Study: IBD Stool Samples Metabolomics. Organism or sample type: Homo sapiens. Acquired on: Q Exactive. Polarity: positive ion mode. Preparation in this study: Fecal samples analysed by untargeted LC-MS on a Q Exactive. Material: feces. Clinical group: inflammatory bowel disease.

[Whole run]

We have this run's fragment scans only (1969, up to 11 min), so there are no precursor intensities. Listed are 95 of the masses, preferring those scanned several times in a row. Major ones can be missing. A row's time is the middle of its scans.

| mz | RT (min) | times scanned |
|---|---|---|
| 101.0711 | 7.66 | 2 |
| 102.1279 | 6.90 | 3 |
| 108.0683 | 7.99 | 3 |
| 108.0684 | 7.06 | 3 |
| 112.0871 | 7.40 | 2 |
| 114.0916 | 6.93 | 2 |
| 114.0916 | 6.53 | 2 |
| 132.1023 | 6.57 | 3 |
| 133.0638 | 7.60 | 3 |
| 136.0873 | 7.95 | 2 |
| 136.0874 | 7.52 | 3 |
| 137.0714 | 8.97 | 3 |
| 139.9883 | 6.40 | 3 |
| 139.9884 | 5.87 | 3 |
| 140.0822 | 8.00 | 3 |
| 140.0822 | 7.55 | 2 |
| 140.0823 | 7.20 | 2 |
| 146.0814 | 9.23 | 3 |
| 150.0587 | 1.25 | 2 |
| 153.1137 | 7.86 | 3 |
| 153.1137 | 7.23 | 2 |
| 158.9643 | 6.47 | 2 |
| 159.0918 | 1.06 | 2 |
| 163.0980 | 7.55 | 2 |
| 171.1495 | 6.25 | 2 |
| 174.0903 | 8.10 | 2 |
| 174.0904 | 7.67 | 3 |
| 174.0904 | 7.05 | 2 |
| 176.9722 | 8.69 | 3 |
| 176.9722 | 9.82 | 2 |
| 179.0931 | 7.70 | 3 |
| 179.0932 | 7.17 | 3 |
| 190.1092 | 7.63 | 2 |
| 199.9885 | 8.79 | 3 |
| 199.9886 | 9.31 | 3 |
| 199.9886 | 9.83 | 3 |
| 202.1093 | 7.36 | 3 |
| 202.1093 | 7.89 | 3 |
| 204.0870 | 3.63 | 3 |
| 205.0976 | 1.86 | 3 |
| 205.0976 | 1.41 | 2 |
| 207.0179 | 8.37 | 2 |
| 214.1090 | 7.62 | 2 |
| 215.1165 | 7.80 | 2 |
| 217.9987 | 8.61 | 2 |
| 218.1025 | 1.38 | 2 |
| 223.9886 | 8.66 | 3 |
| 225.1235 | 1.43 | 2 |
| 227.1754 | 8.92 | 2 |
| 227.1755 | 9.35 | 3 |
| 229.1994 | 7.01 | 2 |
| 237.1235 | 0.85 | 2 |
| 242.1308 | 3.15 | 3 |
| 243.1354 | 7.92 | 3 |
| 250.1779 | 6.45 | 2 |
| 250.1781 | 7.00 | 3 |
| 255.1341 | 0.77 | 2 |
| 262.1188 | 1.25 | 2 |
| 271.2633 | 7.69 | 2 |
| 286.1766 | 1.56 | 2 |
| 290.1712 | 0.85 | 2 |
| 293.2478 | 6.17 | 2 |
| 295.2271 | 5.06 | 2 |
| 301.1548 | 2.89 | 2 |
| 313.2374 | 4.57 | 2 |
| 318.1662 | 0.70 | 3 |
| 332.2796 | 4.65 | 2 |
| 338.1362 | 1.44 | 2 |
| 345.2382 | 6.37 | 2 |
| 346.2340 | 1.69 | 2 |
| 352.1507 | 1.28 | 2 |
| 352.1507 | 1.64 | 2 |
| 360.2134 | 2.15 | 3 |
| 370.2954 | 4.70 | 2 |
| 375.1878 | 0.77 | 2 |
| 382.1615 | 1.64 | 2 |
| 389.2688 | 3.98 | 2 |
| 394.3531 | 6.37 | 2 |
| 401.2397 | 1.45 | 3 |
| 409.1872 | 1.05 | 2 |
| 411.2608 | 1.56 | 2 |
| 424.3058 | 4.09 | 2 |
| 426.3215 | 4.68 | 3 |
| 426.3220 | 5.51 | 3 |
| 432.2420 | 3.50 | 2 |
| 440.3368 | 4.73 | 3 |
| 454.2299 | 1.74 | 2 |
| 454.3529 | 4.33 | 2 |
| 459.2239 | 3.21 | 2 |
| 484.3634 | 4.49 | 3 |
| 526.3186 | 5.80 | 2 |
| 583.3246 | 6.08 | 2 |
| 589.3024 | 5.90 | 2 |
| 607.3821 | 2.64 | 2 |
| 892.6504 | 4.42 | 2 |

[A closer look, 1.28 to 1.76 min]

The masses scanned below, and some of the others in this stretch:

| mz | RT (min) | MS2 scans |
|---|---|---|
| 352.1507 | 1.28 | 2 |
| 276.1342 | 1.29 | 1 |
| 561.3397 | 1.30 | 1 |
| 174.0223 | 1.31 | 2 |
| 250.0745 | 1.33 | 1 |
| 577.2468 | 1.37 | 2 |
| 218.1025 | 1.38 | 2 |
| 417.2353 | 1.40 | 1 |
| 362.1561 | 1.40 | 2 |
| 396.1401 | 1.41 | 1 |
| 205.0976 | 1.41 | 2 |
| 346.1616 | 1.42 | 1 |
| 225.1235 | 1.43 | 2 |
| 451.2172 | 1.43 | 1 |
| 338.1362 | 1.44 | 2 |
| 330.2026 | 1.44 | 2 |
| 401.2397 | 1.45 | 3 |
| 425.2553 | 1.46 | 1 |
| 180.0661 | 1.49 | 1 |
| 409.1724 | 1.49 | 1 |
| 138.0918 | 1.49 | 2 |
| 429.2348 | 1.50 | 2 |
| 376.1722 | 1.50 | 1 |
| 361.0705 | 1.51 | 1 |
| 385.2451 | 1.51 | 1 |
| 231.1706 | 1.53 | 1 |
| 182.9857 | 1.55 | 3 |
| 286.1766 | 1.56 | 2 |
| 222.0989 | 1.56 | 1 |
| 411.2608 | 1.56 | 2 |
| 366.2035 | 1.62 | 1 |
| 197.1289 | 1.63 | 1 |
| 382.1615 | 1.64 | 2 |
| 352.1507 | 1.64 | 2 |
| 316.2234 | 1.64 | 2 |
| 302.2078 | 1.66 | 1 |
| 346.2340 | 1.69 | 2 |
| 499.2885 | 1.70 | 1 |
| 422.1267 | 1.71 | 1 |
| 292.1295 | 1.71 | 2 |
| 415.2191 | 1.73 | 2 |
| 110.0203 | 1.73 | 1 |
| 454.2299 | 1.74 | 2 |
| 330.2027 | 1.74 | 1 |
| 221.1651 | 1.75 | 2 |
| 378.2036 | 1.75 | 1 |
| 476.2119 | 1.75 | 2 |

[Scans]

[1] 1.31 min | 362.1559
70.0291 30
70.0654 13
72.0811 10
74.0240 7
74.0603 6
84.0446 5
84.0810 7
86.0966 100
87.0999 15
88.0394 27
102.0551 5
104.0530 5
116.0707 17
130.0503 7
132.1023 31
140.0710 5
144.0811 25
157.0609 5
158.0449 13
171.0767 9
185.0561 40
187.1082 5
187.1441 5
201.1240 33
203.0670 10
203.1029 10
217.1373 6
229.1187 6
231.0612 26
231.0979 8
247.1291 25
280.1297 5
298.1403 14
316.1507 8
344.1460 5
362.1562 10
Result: Likely formula C14H23N3O8 ([M+H]+, ion C14H24N3O8+). (p = 0.98).
Fragment ions: 70.0291 C3H4NO+; 70.0654 C4H8N+; 72.0811 C4H10N+; 74.0240 C2H4NO2+; 74.0603 C3H8NO+; 84.0446 C4H6NO+; 84.0810 C5H10N+; 86.0966 C5H12N+; 88.0394 C3H6NO2+; 102.0551 C4H8NO2+; 116.0707 C5H10NO2+; 130.0503 C5H8NO3+; 132.1023 C6H14NO2+; 140.0710 C7H10NO2+; 144.0811 C10H10N+; 157.0609 C6H9N2O3+; 158.0449 C6H8NO4+; 171.0767 C7H11N2O3+; 185.0561 C7H9N2O4+; 187.1082 C8H15N2O3+; 187.1441 C9H19N2O2+; 201.1240 C9H17N2O3+; 203.0670 C7H11N2O5+; 203.1029 C8H15N2O4+; 229.1187 C10H17N2O4+; 231.0612 C8H11N2O6+; 231.0979 C9H15N2O5+; 247.1291 C10H19N2O5+; 280.1297 C13H18N3O4+; 298.1403 C13H20N3O5+; 316.1507 C13H22N3O6+; 344.1460 C14H22N3O7+; 362.1562 precursor
Chance of each structure for C14H23N3O8 [M+H]+: Asp-Asp-Leu, CC(C)CC(NC(=O)C(CC(=O)O)NC(=O)C(N)CC(=O)O)C(=O)O (0.10); Asp-Asp-Ile, CCC(C)C(NC(=O)C(CC(=O)O)NC(=O)C(N)CC(=O)O)C(=O)O (0.10); not listed (0.80)

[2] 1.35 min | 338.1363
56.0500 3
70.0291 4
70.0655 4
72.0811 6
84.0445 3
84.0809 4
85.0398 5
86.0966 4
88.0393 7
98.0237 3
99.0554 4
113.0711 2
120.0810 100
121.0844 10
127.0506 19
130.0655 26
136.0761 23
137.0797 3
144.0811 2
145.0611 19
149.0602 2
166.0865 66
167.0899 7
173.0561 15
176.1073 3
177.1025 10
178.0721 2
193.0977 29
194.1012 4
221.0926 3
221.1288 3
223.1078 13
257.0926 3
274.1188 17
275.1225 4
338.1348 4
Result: [M+H]+ of C15H19N3O6; a weak lead is Asp-Gly-Phe, NC(CC(=O)O)C(=O)NCC(=O)NC(Cc1ccccc1)C(=O)O or something close to it. (p = 0.60).
Fragment ions: 70.0291 C3H4NO+; 70.0655 C4H8N+; 72.0811 C4H10N+; 85.0398 C3H5N2O+; 86.0966 C5H12N+; 88.0393 C3H6NO2+; 120.0810 C8H10N+; 127.0506 C5H7N2O2+; 130.0655 C9H8N+; 136.0761 C8H10NO+; 145.0611 C5H9N2O3+; 166.0865 C9H12NO2+; 173.0561 C6H9N2O4+; 177.1025 C10H13N2O+; 193.0977 C10H13N2O2+; 223.1078 C11H15N2O3+; 274.1188 C14H16N3O3+; 338.1348 precursor

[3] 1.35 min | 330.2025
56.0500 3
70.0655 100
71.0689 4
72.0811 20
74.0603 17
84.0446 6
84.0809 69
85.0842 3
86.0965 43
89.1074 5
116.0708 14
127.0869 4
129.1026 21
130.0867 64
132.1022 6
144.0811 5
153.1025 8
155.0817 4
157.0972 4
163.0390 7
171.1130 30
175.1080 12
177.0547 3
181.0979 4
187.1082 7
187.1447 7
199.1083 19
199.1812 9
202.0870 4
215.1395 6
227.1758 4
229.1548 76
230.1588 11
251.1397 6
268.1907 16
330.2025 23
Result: Likely formula C15H27N3O5 ([M+H]+, ion C15H28N3O5+). (p = 0.85).
Fragment ions: 70.0655 C4H8N+; 72.0811 C4H10N+; 74.0603 C3H8NO+; 84.0446 C4H6NO+; 84.0809 C5H10N+; 86.0965 C5H12N+; 89.1074 C4H13N2+; 116.0708 C5H10NO2+; 129.1026 C6H13N2O+; 130.0867 C6H12NO2+; 132.1022 C6H14NO2+; 144.0811 C10H10N+; 153.1025 C8H13N2O+; 155.0817 C7H11N2O2+; 157.0972 C7H13N2O2+; 163.0390 C9H7O3+; 171.1130 C8H15N2O2+; 175.1080 C7H15N2O3+; 187.1082 C8H15N2O3+; 187.1447 C9H19N2O2+; 199.1083 C9H15N2O3+; 199.1812 C11H23N2O+; 215.1395 C10H19N2O3+; 229.1548 C11H21N2O3+; 251.1397 C13H19N2O3+; 330.2025 precursor

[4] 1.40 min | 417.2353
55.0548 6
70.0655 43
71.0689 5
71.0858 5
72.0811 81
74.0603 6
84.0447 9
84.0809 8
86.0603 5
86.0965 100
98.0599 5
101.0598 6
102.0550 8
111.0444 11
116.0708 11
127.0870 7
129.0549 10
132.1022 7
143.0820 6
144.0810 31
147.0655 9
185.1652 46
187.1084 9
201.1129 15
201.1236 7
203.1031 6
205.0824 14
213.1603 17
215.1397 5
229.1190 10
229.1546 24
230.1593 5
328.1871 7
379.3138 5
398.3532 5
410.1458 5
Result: Likely formula C18H32N4O7 ([M+H]+, ion C18H33N4O7+). (p = 0.92). Class: Polypeptides.
Fragment ions: 55.0548 C4H7+; 70.0655 C4H8N+; 71.0858 C5H11+; 72.0811 C4H10N+; 74.0603 C3H8NO+; 84.0447 C4H6NO+; 84.0809 C5H10N+; 86.0603 C4H8NO+; 86.0965 C5H12N+; 98.0599 C5H8NO+; 101.0598 C5H9O2+; 102.0550 C4H8NO2+; 111.0444 C6H7O2+; 116.0708 C5H10NO2+; 127.0870 C6H11N2O+; 129.0549 C6H9O3+; 132.1022 C6H14NO2+; 143.0820 C6H11N2O2+; 144.0810 C10H10N+; 147.0655 C6H11O4+; 185.1652 C10H21N2O+; 187.1084 C8H15N2O3+; 201.1236 C9H17N2O3+; 203.1031 C8H15N2O4+; 205.0824 C7H13N2O5+; 213.1603 C11H21N2O2+; 215.1397 C10H19N2O3+; 229.1190 C10H17N2O4+; 229.1546 C11H21N2O3+; 328.1871 C15H26N3O5+

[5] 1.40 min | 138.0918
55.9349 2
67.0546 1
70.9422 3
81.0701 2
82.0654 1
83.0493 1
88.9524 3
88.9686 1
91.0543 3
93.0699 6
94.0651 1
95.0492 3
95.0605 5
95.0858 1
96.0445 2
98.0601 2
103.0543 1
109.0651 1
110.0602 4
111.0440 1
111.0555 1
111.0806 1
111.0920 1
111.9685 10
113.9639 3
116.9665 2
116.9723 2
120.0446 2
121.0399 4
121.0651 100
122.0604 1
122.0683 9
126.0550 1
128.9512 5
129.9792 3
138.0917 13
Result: The ion is C8H12NO+. (p = 1.00).
Fragment ions: 93.0699 C7H9+; 110.0602 C6H8NO+; 121.0651 C8H9O+; 138.0917 precursor

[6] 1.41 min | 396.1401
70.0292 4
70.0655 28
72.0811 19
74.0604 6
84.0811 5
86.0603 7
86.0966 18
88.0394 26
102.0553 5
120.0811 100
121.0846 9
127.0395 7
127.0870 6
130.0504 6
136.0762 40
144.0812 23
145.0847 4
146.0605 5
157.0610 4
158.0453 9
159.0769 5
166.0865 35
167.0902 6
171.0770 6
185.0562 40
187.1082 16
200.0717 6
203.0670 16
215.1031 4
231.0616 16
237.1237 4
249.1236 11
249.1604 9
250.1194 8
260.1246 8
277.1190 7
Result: Likely formula C17H21N3O8 ([M+H]+, ion C17H22N3O8+). (p = 0.96).
Fragment ions: 70.0292 C3H4NO+; 70.0655 C4H8N+; 72.0811 C4H10N+; 74.0604 C3H8NO+; 84.0811 C5H10N+; 86.0603 C4H8NO+; 86.0966 C5H12N+; 88.0394 C3H6NO2+; 102.0553 C4H8NO2+; 120.0811 C8H10N+; 127.0395 C6H7O3+; 127.0870 C6H11N2O+; 130.0504 C5H8NO3+; 136.0762 C8H10NO+; 144.0812 C10H10N+; 146.0605 C9H8NO+; 157.0610 C6H9N2O3+; 158.0453 C6H8NO4+; 159.0769 C6H11N2O3+; 166.0865 C9H12NO2+; 171.0770 C7H11N2O3+; 185.0562 C7H9N2O4+; 187.1082 C8H15N2O3+; 200.0717 C12H10NO2+; 203.0670 C7H11N2O5+; 231.0616 C8H11N2O6+; 237.1237 C12H17N2O3+; 249.1236 C13H17N2O3+; 249.1604 C14H21N2O2+; 250.1194 C12H16N3O3+; 260.1246 C10H18N3O5+; 277.1190 C14H17N2O4+
Chance of each structure for C17H21N3O8 [M+H]+: Asp-Asp-Phe, NC(CC(=O)O)C(=O)NC(CC(=O)O)C(=O)NC(Cc1ccccc1)C(=O)O (0.44); not listed (0.56)

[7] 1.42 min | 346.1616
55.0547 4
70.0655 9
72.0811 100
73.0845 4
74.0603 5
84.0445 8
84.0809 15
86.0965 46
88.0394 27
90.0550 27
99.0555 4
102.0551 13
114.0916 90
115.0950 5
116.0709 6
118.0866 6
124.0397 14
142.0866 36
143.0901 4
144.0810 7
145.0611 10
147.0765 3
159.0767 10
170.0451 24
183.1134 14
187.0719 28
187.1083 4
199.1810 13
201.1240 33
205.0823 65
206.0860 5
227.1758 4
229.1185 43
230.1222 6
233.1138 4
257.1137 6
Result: Likely formula C14H23N3O7 ([M+H]+, ion C14H24N3O7+). (p = 0.96). Class: Polypeptides.
Fragment ions: 55.0547 C4H7+; 70.0655 C4H8N+; 72.0811 C4H10N+; 74.0603 C3H8NO+; 84.0445 C4H6NO+; 84.0809 C5H10N+; 86.0965 C5H12N+; 88.0394 C3H6NO2+; 90.0550 C3H8NO2+; 99.0555 C4H7N2O+; 102.0551 C4H8NO2+; 114.0916 C6H12NO+; 116.0709 C5H10NO2+; 118.0866 C5H12NO2+; 124.0397 C6H6NO2+; 142.0866 C7H12NO2+; 144.0810 C10H10N+; 145.0611 C5H9N2O3+; 159.0767 C6H11N2O3+; 170.0451 C7H8NO4+; 183.1134 C9H15N2O2+; 187.0719 C7H11N2O4+; 199.1810 C11H23N2O+; 201.1240 C9H17N2O3+; 205.0823 C7H13N2O5+; 229.1185 C10H17N2O4+; 257.1137 C11H17N2O5+
Chance of each structure for C14H23N3O7 [M+H]+: CC(=O)NC(C(=O)NC(CC(=O)O)C(=O)NC(C)C(=O)O)C(C)C (in silico) (0.22); CC(=O)NC(C(=O)NC(C)C(=O)NC(CC(=O)O)C(=O)O)C(C)C (0.03); not listed (0.75)

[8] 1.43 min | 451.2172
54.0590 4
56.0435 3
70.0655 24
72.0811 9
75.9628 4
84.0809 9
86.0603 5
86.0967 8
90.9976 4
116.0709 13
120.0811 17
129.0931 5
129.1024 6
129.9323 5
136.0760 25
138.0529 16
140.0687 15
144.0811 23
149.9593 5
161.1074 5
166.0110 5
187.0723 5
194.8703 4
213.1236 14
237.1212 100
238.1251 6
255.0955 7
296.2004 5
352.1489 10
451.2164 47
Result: Likely formula C19H32N4O7 ([M+Na]+, ion C19H32N4NaO7+). (p = 0.93). Class: Polypeptides. Another ion of the same compound would help confirm this.
Fragment ions: 70.0655 C4H8N+; 72.0811 C4H10N+; 84.0809 C5H10N+; 86.0603 C4H8NO+; 86.0967 C5H12N+; 116.0709 C5H10NO2+; 120.0811 C8H10N+; 129.1024 C6H13N2O+; 136.0760 C8H10NO+; 138.0529 C5H9NNaO2+; 140.0687 C5H11NNaO2+; 144.0811 C10H10N+; 161.1074 C10H13N2+; 166.0110 C5H5NNaO4+; 213.1236 C10H17N2O3+; 237.1212 C10H18N2NaO3+; 255.0955 C9H16N2NaO5+; 352.1489 C14H23N3NaO6+; 451.2164 precursor

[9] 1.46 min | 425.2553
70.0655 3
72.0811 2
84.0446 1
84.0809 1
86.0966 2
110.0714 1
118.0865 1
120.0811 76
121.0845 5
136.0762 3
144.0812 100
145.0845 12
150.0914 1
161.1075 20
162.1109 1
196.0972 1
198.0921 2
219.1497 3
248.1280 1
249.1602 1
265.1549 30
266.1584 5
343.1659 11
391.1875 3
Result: Candidate ion formulas, none certain: C24H33N4O3+ 0.57. If right, neutral C24H32N4O3, [M+H]+. Under C24H33N4O3+: fragments: 265.1549 C14H21N2O3+, 161.1075 C10H13N2+, 144.0812 C10H10N+, 120.0811 C8H10N+. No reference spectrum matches.

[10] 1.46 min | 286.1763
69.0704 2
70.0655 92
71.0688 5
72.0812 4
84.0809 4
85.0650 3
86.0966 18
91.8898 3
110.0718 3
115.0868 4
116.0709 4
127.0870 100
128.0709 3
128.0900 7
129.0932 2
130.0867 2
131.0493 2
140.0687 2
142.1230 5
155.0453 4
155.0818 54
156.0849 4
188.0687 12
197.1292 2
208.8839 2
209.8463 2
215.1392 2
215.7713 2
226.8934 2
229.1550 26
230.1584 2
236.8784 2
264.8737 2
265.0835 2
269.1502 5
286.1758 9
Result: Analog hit: diprotin A | CCC(C)C(N)C(=O)N1CCCC1C(=O)NC(C(=O)O)C(C)CC | [M+H]+ | delta -56.0626 | -C4H8. 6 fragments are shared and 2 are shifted. So [M+H]+ of C13H23N3O4. The scaffold is a hypothesis.
Fragment ions: 70.0655 C4H8N+; 72.0812 C4H10N+; 84.0809 C5H10N+; 86.0966 C5H12N+; 116.0709 C5H10NO2+; 127.0870 C6H11N2O+; 155.0818 C7H11N2O2+; 229.1550 C11H21N2O3+; 286.1758 precursor

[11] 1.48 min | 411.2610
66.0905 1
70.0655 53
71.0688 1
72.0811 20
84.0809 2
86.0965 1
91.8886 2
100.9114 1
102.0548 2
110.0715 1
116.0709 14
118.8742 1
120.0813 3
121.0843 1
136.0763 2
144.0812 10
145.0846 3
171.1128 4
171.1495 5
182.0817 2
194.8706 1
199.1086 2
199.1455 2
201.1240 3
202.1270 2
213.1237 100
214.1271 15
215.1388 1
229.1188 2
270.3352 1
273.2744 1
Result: [M+H]+ of C20H34N4O5; probably CC(C)C(N)C(=O)NC(C(=O)N1CCCC1C(=O)N1CCCC1C(=O)O)C(C)C or a near isomer. (p = 0.74). Class: Polypeptides.
Fragment ions: 70.0655 C4H8N+; 72.0811 C4H10N+; 116.0709 C5H10NO2+; 144.0812 C10H10N+; 171.1495 C9H19N2O+; 213.1237 C10H17N2O3+

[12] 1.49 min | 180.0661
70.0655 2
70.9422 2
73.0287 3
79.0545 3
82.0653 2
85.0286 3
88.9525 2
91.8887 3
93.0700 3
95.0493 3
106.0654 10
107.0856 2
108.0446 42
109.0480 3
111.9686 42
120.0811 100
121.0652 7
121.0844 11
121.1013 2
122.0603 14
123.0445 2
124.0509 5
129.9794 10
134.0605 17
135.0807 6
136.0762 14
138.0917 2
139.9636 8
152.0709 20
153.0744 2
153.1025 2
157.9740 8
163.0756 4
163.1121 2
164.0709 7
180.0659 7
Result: The ion is C9H10NO3+. (p = 0.98).
Fragment ions: 106.0654 C7H8N+; 108.0446 C6H6NO+; 121.0652 C8H9O+; 122.0603 C7H8NO+; 134.0605 C8H8NO+; 136.0762 C8H10NO+; 152.0709 C8H10NO2+; 180.0659 precursor
Chance of each structure: 2-[2-formyl-5-(hydroxymethyl)pyrrol-1-yl]propanoic acid, CC(C(=O)O)n1c(C=O)ccc1CO as [M+H-H2O]+ (in silico) (0.09); CC1C(=O)OCc2ccc(C=O)n21 as [M+H]+ (0.08); not listed (0.83)

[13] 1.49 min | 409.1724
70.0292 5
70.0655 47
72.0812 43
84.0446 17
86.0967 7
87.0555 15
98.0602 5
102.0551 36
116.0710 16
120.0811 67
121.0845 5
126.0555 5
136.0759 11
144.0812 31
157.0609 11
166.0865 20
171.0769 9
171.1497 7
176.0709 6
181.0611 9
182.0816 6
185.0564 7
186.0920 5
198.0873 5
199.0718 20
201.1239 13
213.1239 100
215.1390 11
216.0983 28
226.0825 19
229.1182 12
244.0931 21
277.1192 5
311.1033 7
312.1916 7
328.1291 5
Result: Likely formula C18H24N4O7 ([M+H]+, ion C18H25N4O7+). (p = 0.97).
Fragment ions: 70.0292 C3H4NO+; 70.0655 C4H8N+; 72.0812 C4H10N+; 84.0446 C4H6NO+; 86.0967 C5H12N+; 87.0555 C3H7N2O+; 98.0602 C5H8NO+; 102.0551 C4H8NO2+; 116.0710 C5H10NO2+; 120.0811 C8H10N+; 126.0555 C6H8NO2+; 136.0759 C8H10NO+; 144.0812 C10H10N+; 157.0609 C6H9N2O3+; 166.0865 C9H12NO2+; 171.0769 C7H11N2O3+; 171.1497 C9H19N2O+; 176.0709 C10H10NO2+; 181.0611 C8H9N2O3+; 182.0816 C9H12NO3+; 185.0564 C7H9N2O4+; 186.0920 C12H12NO+; 198.0873 C8H12N3O3+; 199.0718 C8H11N2O4+; 201.1239 C9H17N2O3+; 213.1239 C10H17N2O3+; 215.1390 C10H19N2O3+; 216.0983 C8H14N3O4+; 226.0825 C9H12N3O4+; 229.1182 C10H17N2O4+; 244.0931 C9H14N3O5+; 277.1192 C14H17N2O4+; 311.1033 C17H15N2O4+; 328.1291 C17H18N3O4+
Chance of each structure for C18H24N4O7 [M+H]+: Asn-Glu-Phe, NC(=O)CC(N)C(=O)NC(CCC(=O)O)C(=O)NC(Cc1ccccc1)C(=O)O (0.28); Glu-Asn-Phe, NC(=O)CC(NC(=O)C(N)CCC(=O)O)C(=O)NC(Cc1ccccc1)C(=O)O (0.07); not listed (0.65)

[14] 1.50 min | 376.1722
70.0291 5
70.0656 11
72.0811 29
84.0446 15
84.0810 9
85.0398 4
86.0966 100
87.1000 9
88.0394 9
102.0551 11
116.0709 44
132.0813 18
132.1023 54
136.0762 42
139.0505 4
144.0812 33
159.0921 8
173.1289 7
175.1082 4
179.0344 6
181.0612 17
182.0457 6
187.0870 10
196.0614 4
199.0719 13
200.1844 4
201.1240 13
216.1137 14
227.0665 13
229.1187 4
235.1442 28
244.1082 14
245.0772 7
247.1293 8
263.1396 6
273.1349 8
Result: [M+H]+ of C15H25N3O8; a weak lead is Glu-Asp-Leu, CC(C)CC(NC(=O)C(CC(=O)O)NC(=O)C(N)CCC(=O)O)C(=O)O or something close to it. (p = 0.50). Class: Polypeptides.
Fragment ions: 70.0291 C3H4NO+; 70.0656 C4H8N+; 72.0811 C4H10N+; 84.0446 C4H6NO+; 84.0810 C5H10N+; 86.0966 C5H12N+; 88.0394 C3H6NO2+; 102.0551 C4H8NO2+; 116.0709 C5H10NO2+; 132.0813 C9H10N+; 132.1023 C6H14NO2+; 136.0762 C8H10NO+; 139.0505 C6H7N2O2+; 144.0812 C10H10N+; 159.0921 C10H11N2+; 173.1289 C8H17N2O2+; 175.1082 C7H15N2O3+; 179.0344 C9H7O4+; 181.0612 C8H9N2O3+; 182.0457 C8H8NO4+; 187.0870 C11H11N2O+; 196.0614 C9H10NO4+; 199.0719 C8H11N2O4+; 201.1240 C9H17N2O3+; 216.1137 C12H14N3O+; 227.0665 C9H11N2O5+; 235.1442 C13H19N2O2+; 244.1082 C13H14N3O2+; 245.0772 C9H13N2O6+; 247.1293 C10H19N2O5+; 263.1396 C14H19N2O3+

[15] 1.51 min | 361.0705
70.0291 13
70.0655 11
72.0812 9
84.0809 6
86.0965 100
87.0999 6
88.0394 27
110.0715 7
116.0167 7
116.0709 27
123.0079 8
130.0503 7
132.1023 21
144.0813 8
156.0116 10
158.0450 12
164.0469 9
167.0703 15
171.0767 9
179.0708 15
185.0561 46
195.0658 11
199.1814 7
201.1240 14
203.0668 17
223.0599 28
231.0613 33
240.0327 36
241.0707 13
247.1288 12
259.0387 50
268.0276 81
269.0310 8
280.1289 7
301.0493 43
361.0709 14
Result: Likely formula C13H16N2O8S ([M+H]+, ion C13H17N2O8S+). This scan alone may not settle the call. (p = 0.74).
Fragment ions: 70.0291 C3H4NO+; 70.0655 C4H8N+; 72.0812 C4H10N+; 84.0809 C5H10N+; 86.0965 C5H12N+; 88.0394 C3H6NO2+; 116.0167 C4H6NOS+; 116.0709 C5H10NO2+; 130.0503 C5H8NO3+; 144.0813 C10H10N+; 156.0116 C6H6NO2S+; 158.0450 C6H8NO4+; 167.0703 C9H11O3+; 171.0767 C7H11N2O3+; 179.0708 C10H11O3+; 185.0561 C7H9N2O4+; 195.0658 C10H11O4+; 203.0668 C7H11N2O5+; 223.0599 C11H11O5+; 231.0613 C8H11N2O6+; 240.0327 C10H10NO4S+; 241.0707 C11H13O6+; 259.0387 C9H11N2O5S+; 268.0276 C11H10NO5S+; 301.0493 C11H13N2O6S+; 361.0709 precursor

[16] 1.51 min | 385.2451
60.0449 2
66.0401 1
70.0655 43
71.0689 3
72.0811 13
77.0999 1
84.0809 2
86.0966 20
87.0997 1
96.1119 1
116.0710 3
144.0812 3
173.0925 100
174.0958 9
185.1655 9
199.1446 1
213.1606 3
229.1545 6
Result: Likely formula C18H32N4O5 ([M+H]+, ion C18H33N4O5+). (p = 0.93).
Fragment ions: 70.0655 C4H8N+; 72.0811 C4H10N+; 86.0966 C5H12N+; 173.0925 C7H13N2O3+; 185.1655 C10H21N2O+; 229.1545 C11H21N2O3+
Chance of each structure for C18H32N4O5 [M+H]+: CC(C)CC(NC(=O)C(N)C(C)C)C(=O)N1CCCC1C(=O)NCC(=O)O (0.11); CCC(C)C(NC(=O)C(N)C(C)C)C(=O)N1CCCC1C(=O)NCC(=O)O (in silico) (0.04); not listed (0.85)

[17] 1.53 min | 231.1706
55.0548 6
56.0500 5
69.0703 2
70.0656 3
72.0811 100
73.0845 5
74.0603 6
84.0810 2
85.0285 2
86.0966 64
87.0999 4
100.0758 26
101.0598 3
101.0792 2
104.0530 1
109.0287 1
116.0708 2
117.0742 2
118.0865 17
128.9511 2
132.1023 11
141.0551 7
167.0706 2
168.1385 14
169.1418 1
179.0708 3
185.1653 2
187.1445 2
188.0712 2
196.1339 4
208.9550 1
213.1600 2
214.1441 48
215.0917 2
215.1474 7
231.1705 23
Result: Likely formula C11H22N2O3 ([M+H]+, ion C11H23N2O3+). (p = 0.96). Class: Carboxylic acids and derivatives.
Fragment ions: 55.0548 C4H7+; 56.0500 C3H6N+; 72.0811 C4H10N+; 74.0603 C3H8NO+; 86.0966 C5H12N+; 100.0758 C5H10NO+; 118.0865 C5H12NO2+; 132.1023 C6H14NO2+; 168.1385 C10H18NO+; 196.1339 C11H18NO2+; 214.1441 C11H20NO3+; 231.1705 precursor
Chance of each structure for C11H22N2O3 [M+H]+: Valylleucine, CC(C)CC(NC(=O)C(N)C(C)C)C(=O)O (0.15); ValylIsoleucine, CCC(C)C(NC(=O)C(N)C(C)C)C(=O)O (0.09); not listed (0.76)

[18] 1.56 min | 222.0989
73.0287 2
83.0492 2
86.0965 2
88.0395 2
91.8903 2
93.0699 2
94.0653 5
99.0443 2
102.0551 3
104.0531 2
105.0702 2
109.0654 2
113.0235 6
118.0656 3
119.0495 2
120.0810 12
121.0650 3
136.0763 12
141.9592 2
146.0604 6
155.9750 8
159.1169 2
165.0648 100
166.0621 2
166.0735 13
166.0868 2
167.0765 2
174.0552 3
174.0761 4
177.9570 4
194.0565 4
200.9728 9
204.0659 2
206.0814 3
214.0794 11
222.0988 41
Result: The ion is C9H12N5O2+. (p = 0.99). Class: Pteridines and derivatives.
Fragment ions: 94.0653 C6H8N+; 165.0648 C6H7N5O+•; 166.0735 C6H8N5O+; 222.0988 precursor

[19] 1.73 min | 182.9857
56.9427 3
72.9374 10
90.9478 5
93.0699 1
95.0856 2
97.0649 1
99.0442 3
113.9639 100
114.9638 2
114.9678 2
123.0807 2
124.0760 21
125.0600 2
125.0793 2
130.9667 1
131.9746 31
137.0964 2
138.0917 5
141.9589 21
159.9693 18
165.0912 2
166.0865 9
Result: Likely inorganic or metal-containing ion. (p = 0.80)

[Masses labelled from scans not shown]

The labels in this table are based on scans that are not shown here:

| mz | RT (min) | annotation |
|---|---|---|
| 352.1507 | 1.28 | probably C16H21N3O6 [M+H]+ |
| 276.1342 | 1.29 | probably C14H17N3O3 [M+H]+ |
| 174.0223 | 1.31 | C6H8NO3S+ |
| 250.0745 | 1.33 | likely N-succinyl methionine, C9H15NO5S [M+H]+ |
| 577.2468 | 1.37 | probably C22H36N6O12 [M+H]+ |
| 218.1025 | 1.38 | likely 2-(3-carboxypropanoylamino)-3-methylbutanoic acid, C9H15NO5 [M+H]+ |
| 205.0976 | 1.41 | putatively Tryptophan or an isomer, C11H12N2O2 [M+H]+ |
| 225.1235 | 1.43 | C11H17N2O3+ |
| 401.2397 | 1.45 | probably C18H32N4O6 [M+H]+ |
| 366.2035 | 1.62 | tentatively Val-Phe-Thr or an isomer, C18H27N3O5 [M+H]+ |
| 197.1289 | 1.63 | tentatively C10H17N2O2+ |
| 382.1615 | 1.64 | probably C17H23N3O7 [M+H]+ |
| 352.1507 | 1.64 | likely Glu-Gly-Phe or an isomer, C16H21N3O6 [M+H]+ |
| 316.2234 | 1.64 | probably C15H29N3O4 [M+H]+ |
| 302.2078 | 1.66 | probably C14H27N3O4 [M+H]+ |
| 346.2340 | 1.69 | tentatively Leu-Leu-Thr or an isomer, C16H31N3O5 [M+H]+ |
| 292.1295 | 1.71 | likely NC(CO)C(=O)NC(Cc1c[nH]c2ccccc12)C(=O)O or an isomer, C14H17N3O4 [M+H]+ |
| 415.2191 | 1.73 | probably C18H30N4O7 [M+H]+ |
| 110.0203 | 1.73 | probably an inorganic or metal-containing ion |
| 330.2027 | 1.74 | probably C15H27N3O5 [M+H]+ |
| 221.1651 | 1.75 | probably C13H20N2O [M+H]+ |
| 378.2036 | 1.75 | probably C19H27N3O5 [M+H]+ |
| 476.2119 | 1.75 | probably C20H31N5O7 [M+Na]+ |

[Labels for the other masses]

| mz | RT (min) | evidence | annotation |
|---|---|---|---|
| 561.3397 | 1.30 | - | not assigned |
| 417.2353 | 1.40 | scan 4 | probably C18H32N4O7 [M+H]+ |
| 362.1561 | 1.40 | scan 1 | probably C14H23N3O8 [M+H]+ |
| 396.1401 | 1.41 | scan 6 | probably C17H21N3O8 [M+H]+ |
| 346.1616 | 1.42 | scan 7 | probably C14H23N3O7 [M+H]+ |
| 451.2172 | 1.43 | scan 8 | probably C19H32N4O7 [M+Na]+ |
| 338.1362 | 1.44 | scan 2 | tentatively Asp-Gly-Phe or an isomer, C15H19N3O6 [M+H]+ |
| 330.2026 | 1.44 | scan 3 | probably C15H27N3O5 [M+H]+ |
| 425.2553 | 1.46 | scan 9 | not assigned |
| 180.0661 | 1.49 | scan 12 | C9H10NO3+ |
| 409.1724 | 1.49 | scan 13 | probably C18H24N4O7 [M+H]+ |
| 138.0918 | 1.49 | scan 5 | C8H12NO+ |
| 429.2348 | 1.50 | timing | probably [M+H]+ of the molecule that gives 451.2172 (C19H32N4O7) |
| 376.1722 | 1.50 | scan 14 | tentatively Glu-Asp-Leu or an isomer, C15H25N3O8 [M+H]+ |
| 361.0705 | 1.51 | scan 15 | probably C13H16N2O8S [M+H]+ |
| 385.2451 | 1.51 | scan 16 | probably C18H32N4O5 [M+H]+ |
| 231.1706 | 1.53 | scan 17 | probably C11H22N2O3 [M+H]+ |
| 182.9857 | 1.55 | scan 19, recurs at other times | probably an inorganic or metal-containing ion (perhaps background, or a peak's tail) |
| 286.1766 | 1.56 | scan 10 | probably C13H23N3O4 [M+H]+ |
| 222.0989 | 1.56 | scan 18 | C9H12N5O2+ |
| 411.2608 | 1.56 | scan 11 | likely CC(C)C(N)C(=O)NC(C(=O)N1CCCC1C(=O)N1CCCC1C(=O)O)C(C)C or an isomer, C20H34N4O5 [M+H]+ |
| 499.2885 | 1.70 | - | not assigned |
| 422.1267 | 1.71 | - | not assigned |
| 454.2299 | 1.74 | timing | probably [M+H]+ of the molecule that gives 476.2119 (C20H31N5O7) |

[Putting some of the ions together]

- At 1.43 min, 2 masses probably come from one molecule, C19H32N4O7: 451.2172 [M+Na]+ and 429.2348 [M+H]+.
- At 1.75 min, 2 masses probably come from one molecule, C20H31N5O7: 476.2119 [M+Na]+ and 454.2299 [M+H]+.